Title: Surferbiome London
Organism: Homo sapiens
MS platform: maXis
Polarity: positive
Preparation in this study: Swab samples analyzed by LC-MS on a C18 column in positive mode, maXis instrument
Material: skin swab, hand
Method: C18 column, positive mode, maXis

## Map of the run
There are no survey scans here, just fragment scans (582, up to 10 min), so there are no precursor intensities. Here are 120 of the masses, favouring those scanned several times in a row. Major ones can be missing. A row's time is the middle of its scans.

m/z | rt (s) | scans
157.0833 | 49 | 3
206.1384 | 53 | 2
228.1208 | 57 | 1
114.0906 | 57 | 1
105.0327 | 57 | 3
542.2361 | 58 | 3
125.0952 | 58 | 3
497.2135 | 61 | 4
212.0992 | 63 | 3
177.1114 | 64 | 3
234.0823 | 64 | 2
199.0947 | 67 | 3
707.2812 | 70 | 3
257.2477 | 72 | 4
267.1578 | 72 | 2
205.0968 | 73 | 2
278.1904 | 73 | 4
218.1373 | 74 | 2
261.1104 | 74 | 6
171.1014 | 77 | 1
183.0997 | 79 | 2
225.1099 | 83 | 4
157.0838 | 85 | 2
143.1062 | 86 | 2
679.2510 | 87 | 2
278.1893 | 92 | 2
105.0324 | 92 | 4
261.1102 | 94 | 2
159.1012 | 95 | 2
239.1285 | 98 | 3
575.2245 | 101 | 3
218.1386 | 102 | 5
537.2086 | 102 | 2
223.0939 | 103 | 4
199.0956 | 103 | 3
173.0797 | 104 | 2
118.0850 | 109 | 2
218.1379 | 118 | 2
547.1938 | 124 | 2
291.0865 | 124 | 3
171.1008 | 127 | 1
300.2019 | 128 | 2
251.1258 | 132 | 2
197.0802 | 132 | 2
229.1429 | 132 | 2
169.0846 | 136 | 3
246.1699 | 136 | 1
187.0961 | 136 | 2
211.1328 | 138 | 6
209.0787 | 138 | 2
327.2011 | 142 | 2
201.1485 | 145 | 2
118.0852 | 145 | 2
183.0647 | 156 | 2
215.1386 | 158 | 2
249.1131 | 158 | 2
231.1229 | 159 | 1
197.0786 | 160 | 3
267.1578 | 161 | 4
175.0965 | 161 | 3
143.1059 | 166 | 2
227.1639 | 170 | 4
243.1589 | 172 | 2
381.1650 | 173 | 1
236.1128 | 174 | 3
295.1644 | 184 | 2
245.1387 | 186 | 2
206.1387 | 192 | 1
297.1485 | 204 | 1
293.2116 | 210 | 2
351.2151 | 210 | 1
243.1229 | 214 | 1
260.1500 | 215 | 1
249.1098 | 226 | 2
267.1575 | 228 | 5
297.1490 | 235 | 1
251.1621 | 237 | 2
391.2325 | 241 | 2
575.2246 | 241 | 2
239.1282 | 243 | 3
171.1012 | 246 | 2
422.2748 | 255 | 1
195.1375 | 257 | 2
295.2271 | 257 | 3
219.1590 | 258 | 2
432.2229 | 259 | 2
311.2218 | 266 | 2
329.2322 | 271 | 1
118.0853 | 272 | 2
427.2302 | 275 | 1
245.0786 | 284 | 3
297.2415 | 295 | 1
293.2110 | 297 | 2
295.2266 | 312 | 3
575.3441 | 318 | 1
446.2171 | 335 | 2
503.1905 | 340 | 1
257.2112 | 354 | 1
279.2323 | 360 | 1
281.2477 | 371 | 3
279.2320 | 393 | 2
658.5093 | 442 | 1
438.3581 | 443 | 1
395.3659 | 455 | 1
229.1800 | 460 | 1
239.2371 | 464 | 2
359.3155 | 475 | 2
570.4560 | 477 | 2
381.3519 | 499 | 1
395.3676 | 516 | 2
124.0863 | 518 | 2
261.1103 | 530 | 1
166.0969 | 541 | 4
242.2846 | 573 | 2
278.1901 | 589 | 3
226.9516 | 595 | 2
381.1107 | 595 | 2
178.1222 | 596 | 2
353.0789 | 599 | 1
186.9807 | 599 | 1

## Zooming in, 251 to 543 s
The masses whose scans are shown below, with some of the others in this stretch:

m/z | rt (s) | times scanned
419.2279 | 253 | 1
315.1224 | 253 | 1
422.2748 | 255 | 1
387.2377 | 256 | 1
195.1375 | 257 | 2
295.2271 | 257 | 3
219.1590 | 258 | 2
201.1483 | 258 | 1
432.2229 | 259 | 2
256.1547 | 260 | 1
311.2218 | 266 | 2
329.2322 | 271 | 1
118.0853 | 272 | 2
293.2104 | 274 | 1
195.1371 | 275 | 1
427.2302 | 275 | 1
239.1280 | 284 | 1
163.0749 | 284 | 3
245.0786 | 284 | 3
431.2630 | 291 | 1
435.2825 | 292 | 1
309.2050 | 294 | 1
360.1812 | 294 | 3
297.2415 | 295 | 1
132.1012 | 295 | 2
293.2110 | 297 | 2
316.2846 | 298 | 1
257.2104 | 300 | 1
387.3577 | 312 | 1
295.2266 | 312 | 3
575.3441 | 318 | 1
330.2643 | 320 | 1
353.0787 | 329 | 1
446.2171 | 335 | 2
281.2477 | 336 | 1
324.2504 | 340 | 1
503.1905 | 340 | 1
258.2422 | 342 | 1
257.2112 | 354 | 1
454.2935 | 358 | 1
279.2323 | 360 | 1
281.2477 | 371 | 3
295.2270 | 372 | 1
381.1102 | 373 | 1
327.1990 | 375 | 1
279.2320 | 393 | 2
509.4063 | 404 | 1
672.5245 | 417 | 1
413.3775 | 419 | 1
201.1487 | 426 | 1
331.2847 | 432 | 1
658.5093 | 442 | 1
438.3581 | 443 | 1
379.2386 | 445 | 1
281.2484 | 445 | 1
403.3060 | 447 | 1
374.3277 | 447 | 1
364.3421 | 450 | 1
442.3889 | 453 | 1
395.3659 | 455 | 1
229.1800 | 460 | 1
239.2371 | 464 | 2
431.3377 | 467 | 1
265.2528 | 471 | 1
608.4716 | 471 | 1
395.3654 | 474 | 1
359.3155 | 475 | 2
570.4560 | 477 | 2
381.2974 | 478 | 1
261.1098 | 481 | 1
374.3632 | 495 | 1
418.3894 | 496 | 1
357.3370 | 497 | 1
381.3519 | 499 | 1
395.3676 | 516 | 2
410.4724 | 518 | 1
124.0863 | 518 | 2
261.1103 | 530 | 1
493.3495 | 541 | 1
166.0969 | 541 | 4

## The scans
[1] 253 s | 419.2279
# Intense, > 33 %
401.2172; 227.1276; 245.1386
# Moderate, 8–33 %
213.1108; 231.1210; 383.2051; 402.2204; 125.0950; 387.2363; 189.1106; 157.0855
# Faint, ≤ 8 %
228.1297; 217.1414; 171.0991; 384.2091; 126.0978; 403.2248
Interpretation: Tentative composition C20H35O9+.
Fragment ions:
- 125.0950 C8H13O+
- 157.0855 C8H13O3+
- 189.1106 C9H17O4+
- 213.1108 C11H17O4+
- 217.1414 C11H21O4+
- 227.1276 C12H19O4+
- 231.1210 C11H19O5+
- 245.1386 C12H21O5+
- 383.2051 C20H31O7+ (2 H2O lost)
- 401.2172 C20H33O8+ (H2O lost)

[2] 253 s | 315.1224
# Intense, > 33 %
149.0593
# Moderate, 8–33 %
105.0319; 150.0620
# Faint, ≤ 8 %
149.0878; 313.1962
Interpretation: [M+H]+ of C18H18O5; a weak lead is Diethylene glycol dibenzoate, O=C(OCCOCCOC(=O)c1ccccc1)c1ccccc1 or something close to it. This scan alone may not settle the call.
Candidates for C18H18O5 [M+H]+, with the chance of each:
- Diethylene glycol dibenzoate, O=C(OCCOCCOC(=O)c1ccccc1)c1ccccc1 0.39
- other 0.61
Fragment ions:
- 149.0593 C9H9O2+

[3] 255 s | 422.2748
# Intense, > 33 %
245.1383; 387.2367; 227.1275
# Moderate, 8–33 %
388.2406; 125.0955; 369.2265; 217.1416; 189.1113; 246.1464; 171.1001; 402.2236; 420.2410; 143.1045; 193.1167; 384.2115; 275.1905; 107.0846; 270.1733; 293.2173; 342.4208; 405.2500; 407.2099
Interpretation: Tentative composition C20H40NO8+.
Fragment ions:
- 107.0846 C8H11+
- 125.0955 C8H13O+
- 171.1001 C9H15O3+
- 189.1113 C9H17O4+
- 217.1416 C11H21O4+
- 227.1275 C12H19O4+
- 245.1383 C12H21O5+
- 369.2265 C20H33O6+ (2 H2O + NH3 lost)
- 387.2367 C20H35O7+ (H2O + NH3 lost)

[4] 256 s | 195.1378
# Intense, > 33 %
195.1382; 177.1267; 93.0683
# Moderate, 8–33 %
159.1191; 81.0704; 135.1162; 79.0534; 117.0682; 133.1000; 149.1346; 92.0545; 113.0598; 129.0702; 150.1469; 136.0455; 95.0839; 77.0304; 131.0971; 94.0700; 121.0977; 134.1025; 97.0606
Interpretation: The ion is C12H19O2+.

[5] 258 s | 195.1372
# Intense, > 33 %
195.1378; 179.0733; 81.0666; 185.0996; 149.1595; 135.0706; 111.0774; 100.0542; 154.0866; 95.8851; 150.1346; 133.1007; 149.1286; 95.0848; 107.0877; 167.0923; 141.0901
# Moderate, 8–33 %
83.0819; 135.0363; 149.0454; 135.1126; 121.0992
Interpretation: The ion is C12H19O2+. This scan alone may not settle the call. Much of the strong signal is not assigned to this ion.

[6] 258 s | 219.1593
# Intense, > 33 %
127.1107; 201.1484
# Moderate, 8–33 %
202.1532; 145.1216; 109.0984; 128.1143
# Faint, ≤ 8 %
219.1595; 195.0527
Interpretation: A weak lead: MG 8:0, C11H22O4, [M+H]+. This scan alone may not settle the call.
Fragment ions:
- 127.1107 C8H15O+ (C3H8O3 lost)
- 145.1216 C8H17O2+ (C3H6O2 lost)
- 201.1484 C11H21O3+ (H2O lost)
- 219.1595 precursor

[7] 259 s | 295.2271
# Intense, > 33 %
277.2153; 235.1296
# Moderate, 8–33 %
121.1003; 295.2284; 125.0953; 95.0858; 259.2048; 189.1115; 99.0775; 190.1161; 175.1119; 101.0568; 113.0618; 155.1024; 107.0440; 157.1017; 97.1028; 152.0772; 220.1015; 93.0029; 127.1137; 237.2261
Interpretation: The ion is C18H31O3+. Much of the strong signal is not assigned to this ion.

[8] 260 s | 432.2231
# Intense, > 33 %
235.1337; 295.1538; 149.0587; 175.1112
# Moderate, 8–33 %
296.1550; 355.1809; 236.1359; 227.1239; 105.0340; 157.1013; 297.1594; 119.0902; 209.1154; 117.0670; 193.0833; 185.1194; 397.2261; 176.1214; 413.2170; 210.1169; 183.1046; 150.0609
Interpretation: Tentative composition C20H34NO9+.
Fragment ions:
- 105.0340 C7H5O+
- 149.0587 C9H9O2+
- 157.1013 C12H13+
- 175.1112 C12H15O+
- 183.1046 C13H13N+•
- 185.1194 C13H15N+•
- 209.1154 C12H17O3+
- 235.1337 C17H17N+•
- 295.1538 C16H23O5+

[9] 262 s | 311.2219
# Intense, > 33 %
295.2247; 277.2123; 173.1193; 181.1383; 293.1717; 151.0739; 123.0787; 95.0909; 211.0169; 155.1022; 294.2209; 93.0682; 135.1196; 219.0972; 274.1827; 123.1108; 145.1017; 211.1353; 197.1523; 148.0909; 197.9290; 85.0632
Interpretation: Tentative composition C18H31O4+. Much of the strong signal is not assigned to this ion.

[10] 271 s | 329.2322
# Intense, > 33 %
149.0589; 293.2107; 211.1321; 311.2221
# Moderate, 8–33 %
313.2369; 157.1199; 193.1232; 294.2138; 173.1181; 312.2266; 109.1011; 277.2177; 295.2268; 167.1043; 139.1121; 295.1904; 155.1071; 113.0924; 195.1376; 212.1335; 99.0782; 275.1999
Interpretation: The ion is C18H33O5+.
Fragment ions:
- 109.1011 C8H13+
- 139.1121 C9H15O+
- 149.0589 C9H9O2+
- 195.1376 C12H19O2+
- 211.1321 C12H19O3+
- 275.1999 C18H27O2+ (3 H2O lost)
- 293.2107 C18H29O3+ (2 H2O lost)
- 295.1904 C17H27O4+
- 311.2221 C18H31O4+ (H2O lost)

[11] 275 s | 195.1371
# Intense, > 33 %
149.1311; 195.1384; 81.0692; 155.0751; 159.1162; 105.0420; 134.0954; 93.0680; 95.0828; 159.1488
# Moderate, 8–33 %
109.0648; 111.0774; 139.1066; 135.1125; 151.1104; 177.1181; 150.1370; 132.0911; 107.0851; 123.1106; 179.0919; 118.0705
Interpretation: Tentative composition C12H19O2+. Much of the strong signal is not assigned to this ion.

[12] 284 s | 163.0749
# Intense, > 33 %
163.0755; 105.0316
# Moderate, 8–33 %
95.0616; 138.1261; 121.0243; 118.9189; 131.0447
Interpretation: The ion is C10H11O2+. This scan alone may not settle the call. Much of the strong signal is not assigned to this ion.

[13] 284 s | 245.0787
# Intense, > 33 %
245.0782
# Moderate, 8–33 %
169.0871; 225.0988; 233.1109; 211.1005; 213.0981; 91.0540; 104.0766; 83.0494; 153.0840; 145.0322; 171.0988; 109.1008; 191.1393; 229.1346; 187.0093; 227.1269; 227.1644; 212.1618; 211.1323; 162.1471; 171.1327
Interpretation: Tentative composition C12H14NaO4+. This scan alone may not settle the call. Much of the strong signal is not assigned to this ion.

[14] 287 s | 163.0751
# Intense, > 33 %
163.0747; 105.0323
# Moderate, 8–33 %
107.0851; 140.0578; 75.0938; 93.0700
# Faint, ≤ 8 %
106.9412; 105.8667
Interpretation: Ion C10H11O2+, likely [M+H]+ of C10H10O2; structure open.
Candidates for C10H10O2 [M+H]+, with the chance of each:
- 3a-methylcyclohepta[b]furan-3-one, CC12C=CC=CC=C1OCC2=O 0.41
- Benzoylacetone, CC(=O)CC(=O)c1ccccc1 0.10
- Allyl benzoate, C=CCOC(=O)c1ccccc1 0.08
- other 0.41
Fragment ions:
- 93.0700 C7H9+ (C3H2O2 lost)
- 105.0323 C7H5O+ (C3H6O lost)
- 107.0851 C8H11+ (C2O2 lost)
- 163.0747 precursor

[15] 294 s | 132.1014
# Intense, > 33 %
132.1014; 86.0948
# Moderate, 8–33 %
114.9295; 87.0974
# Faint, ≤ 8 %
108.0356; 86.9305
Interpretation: The ion is C6H14NO2+.

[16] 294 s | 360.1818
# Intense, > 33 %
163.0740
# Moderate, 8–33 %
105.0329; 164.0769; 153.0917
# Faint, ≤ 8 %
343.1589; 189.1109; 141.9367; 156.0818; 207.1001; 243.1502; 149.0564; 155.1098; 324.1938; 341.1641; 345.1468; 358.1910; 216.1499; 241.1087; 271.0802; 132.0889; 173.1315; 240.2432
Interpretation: Tentative composition C20H26NO5+.
Fragment ions:
- 105.0329 C7H5O+
- 163.0740 C10H11O2+
- 173.1315 C13H17+
- 189.1109 C9H17O4+
- 207.1001 C12H15O3+

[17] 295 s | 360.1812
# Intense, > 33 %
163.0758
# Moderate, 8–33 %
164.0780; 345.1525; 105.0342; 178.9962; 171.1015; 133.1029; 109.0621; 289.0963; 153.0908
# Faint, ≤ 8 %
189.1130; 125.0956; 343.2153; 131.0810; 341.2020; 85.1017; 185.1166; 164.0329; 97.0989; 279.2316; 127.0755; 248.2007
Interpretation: Tentative composition C20H26NO5+.

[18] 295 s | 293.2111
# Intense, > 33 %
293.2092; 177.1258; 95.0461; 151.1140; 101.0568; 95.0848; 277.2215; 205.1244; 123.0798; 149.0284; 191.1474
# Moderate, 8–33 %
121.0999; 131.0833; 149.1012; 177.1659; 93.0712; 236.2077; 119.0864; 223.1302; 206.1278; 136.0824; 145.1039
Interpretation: Tentative composition C18H29O3+. Much of the strong signal is not assigned to this ion.

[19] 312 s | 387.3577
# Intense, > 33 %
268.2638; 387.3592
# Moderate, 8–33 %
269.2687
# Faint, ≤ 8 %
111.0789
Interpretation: Tentative formulas, best first: C22H47N2O3+, score 0.13. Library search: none.

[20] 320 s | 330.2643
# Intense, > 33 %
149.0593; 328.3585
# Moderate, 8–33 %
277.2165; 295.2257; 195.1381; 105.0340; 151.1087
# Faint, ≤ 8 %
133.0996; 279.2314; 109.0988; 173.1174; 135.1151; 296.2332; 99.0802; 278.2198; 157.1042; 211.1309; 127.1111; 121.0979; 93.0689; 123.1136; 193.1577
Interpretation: The ion is C18H36NO4+.
Fragment ions:
- 93.0689 C7H9+
- 99.0802 C6H11O+
- 105.0340 C7H5O+
- 127.1111 C8H15O+
- 149.0593 C9H9O2+
- 173.1174 C9H17O3+
- 277.2165 C18H29O2+ (2 H2O + NH3 lost)
- 295.2257 C18H31O3+ (H2O + NH3 lost)

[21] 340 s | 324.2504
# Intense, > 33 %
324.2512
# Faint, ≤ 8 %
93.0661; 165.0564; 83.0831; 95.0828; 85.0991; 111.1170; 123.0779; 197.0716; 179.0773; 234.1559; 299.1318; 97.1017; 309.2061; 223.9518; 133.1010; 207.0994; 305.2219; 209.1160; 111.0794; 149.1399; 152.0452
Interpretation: Tentative composition C17H35NNaO3+. This ion alone may not settle the call.

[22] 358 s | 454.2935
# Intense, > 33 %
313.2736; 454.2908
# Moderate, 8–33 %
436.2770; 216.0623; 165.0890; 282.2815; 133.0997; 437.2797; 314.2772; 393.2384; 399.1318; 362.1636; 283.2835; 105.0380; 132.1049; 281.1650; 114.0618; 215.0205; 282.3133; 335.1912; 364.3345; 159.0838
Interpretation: [M+H]+ of LPE 16:0, C21H44NO7P (rule-based lipid annotation).
Fragment ions:
- 133.0997 C10H13+
- 216.0623 C5H15NO6P+
- 282.3133 C19H40N+
- 313.2736 C19H37O3+
- 393.2384 C19H38O6P+ (C2H7NO lost)
- 454.2908 precursor

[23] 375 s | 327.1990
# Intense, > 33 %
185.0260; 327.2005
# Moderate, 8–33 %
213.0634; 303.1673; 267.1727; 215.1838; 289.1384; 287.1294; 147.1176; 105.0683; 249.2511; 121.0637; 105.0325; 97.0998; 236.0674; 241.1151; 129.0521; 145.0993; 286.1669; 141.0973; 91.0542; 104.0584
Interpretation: Fragments with one fitting formula: 91.0542 C7H7+. No confident formula. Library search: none.

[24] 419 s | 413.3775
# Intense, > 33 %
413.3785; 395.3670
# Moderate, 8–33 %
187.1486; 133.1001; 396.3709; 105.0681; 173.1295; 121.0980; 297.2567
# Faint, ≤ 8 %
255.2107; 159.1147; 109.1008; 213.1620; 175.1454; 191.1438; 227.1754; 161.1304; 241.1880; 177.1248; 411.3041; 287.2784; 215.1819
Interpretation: The ion is C29H49O+. Class: Steroids and steroid derivatives.
Candidates for C29H48O [M+H]+, with the chance of each:
- C=CC12CC=C3CC(O)CCC3(C)C1CCC1(C)C(C(C)CCCC(C)C)CCC12 0.10
- CC(C)CCCC(C)C1CCC2C3=CC=C4CCC(O)CCC4(C)C(CCC21C)C3 0.08
- CC(C)CCCC(C)C1CCC2(C)C3=CC(=O)C4CC(C)CCC4(C)C3CCC12C 0.08
- other 0.74
Fragment ions:
- 109.1008 C8H13+
- 133.1001 C10H13+
- 213.1620 C16H21+
- 255.2107 C19H27+
- 297.2567 C22H33+
- 395.3670 C29H47+ (H2O lost)
- 413.3785 precursor

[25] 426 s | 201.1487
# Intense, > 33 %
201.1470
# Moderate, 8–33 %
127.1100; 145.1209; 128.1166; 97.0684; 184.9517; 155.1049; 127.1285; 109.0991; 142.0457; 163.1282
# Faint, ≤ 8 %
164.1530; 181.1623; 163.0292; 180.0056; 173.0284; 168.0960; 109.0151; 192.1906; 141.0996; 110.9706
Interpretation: The ion is C11H21O3+. This scan alone may not settle the call.

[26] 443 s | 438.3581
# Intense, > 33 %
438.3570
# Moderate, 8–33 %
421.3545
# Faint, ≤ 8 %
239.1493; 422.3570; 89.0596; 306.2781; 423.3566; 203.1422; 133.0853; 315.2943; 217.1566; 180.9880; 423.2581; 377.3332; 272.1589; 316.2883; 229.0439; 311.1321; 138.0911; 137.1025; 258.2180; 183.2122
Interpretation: Tentative composition C26H48NO4+.
Fragment ions:
- 138.0911 C8H12NO+
- 203.1422 C14H19O+
- 217.1566 C15H21O+
- 239.1493 C13H21NO3+•
- 306.2781 C20H36NO+
- 421.3545 C26H47NO3+•
- 438.3570 precursor

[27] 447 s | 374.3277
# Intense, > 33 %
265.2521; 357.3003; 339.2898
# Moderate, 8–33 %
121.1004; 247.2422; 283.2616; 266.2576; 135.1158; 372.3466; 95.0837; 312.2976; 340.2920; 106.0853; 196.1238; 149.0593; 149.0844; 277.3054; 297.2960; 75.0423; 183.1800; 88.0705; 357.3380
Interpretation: A weak lead: MG 18:1, C21H40O4, [M+NH4]+.

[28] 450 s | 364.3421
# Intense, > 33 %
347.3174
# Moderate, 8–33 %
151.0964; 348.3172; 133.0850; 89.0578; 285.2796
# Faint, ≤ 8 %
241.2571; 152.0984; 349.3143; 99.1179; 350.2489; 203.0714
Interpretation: Tentative composition C20H46NO4+. This ion alone may not settle the call.

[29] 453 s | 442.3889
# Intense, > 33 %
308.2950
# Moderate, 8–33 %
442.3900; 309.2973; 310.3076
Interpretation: Ion C26H52NO4+, likely [M+H]+ of C26H51NO4; structure open. Class: Fatty Acyls.
Fragment ions:
- 308.2950 C20H38NO+
- 310.3076 C20H40NO+
- 442.3900 precursor

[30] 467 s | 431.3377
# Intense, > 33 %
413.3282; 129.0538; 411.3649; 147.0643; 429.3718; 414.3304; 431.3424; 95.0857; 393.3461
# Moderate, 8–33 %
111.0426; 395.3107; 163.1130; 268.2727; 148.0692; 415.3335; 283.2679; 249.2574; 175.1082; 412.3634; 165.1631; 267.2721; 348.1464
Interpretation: Tentative composition C24H47O6+.

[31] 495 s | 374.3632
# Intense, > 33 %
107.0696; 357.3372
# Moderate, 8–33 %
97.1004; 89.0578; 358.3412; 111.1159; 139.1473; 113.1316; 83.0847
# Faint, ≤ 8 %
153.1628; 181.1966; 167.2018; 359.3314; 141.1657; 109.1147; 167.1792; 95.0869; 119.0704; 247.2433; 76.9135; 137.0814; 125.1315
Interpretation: The ion is C22H48NO3+.
Candidates for C22H44O3 [M+NH4]+, with the chance of each:
- 2-[2-[(Z)-octadec-9-enoxy]ethoxy]ethanol, CCCCCCCCC=CCCCCCCCCOCCOCCO 0.38
- 9-hydroxydocosanoic acid, CCCCCCCCCCCCCC(O)CCCCCCCC(=O)O 0.08
- 3-hydroxydocosanoic acid, CCCCCCCCCCCCCCCCCCCC(O)CC(=O)O 0.04
- other 0.50
Fragment ions:
- 83.0847 C6H11+
- 97.1004 C7H13+
- 107.0696 C4H11O3+
- 111.1159 C8H15+
- 113.1316 C8H17+
- 119.0704 C5H11O3+
- 125.1315 C9H17+
- 139.1473 C10H19+
- 153.1628 C11H21+
- 167.1792 C12H23+

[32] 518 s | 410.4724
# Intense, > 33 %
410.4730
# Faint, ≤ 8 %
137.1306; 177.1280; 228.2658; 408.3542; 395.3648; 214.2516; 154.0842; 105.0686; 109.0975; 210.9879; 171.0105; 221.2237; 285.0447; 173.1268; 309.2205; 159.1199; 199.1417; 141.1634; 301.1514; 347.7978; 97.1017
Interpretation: Tentative composition C28H60N+.

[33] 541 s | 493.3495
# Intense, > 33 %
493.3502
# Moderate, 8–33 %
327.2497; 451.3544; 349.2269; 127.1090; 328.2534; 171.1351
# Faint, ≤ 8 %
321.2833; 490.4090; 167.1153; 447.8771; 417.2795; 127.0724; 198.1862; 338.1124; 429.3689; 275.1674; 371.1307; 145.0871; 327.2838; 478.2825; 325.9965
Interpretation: Tentative composition C27H50NaO6+. This scan alone may not settle the call.

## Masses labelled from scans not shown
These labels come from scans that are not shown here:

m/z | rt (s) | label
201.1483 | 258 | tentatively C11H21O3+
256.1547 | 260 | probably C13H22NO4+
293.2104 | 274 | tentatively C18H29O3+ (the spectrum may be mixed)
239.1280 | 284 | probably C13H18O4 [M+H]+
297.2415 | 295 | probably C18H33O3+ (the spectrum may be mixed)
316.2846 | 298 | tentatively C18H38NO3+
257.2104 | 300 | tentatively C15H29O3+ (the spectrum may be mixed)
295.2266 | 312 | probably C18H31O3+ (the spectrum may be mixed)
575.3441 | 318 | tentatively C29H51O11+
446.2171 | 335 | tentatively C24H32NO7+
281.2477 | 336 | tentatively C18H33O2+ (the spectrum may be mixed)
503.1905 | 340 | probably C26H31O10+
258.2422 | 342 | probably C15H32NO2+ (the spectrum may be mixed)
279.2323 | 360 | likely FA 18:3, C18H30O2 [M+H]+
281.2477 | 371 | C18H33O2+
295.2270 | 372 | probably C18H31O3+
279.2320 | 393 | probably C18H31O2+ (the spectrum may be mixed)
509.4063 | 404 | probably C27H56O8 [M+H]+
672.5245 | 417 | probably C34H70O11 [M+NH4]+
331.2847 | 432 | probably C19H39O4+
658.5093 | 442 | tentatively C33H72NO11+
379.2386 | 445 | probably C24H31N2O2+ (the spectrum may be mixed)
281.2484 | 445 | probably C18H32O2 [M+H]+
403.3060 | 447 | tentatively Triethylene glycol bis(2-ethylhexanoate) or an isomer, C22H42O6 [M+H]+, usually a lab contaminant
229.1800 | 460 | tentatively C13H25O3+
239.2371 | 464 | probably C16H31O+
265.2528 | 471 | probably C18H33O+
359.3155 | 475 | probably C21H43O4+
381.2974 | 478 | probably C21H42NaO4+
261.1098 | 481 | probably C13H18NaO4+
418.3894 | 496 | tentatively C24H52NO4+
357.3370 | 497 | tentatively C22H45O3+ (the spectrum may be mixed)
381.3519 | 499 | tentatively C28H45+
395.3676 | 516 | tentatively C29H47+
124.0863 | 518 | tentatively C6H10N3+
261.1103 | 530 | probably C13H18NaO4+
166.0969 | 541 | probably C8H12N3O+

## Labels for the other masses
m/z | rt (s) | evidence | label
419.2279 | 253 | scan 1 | tentatively C20H35O9+
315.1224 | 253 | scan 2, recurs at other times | tentatively Diethylene glycol dibenzoate or an isomer, C18H18O5 [M+H]+, usually a lab contaminant (perhaps background, or a peak's tail)
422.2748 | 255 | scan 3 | tentatively C20H40NO8+
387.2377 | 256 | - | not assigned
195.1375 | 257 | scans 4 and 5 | probably C12H19O2+
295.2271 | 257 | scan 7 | probably C18H31O3+ (the spectrum may be mixed)
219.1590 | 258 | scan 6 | tentatively MG 8:0, C11H22O4 [M+H]+
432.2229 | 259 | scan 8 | tentatively C20H34NO9+
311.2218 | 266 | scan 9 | tentatively C18H31O4+ (the spectrum may be mixed)
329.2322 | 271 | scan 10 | C18H33O5+
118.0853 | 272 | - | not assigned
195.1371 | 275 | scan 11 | tentatively C12H19O2+ (the spectrum may be mixed)
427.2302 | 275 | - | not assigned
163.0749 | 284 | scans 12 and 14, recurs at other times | probably C10H10O2 [M+H]+ (perhaps background, or a peak's tail)
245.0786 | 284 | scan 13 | tentatively C12H14NaO4+ (the spectrum may be mixed)
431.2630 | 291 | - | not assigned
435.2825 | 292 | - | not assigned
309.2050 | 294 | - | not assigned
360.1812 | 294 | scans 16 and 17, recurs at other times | tentatively C20H26NO5+ (perhaps background, or a peak's tail)
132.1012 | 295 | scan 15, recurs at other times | probably C6H14NO2+ (perhaps background, or a peak's tail)
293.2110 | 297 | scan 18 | tentatively C18H29O3+ (the spectrum may be mixed)
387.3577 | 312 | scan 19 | not assigned
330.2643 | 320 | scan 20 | C18H36NO4+
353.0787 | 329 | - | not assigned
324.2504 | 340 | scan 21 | tentatively C17H35NNaO3+
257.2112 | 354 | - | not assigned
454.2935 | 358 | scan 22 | LPE 16:0, C21H44NO7P [M+H]+
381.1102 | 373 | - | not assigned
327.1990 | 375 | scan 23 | not assigned
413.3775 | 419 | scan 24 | C29H49O+
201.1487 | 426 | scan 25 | probably C11H21O3+
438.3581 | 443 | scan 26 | tentatively C26H48NO4+
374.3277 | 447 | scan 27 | tentatively MG 18:1, C21H40O4 [M+NH4]+
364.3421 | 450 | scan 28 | tentatively C20H46NO4+
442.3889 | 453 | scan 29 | probably C26H51NO4 [M+H]+
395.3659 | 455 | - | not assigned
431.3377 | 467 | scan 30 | tentatively C24H47O6+
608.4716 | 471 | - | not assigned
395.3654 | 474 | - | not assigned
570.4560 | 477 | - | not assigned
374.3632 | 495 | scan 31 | C22H48NO3+
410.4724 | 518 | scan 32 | tentatively C28H60N+
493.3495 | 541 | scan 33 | tentatively C27H50NaO6+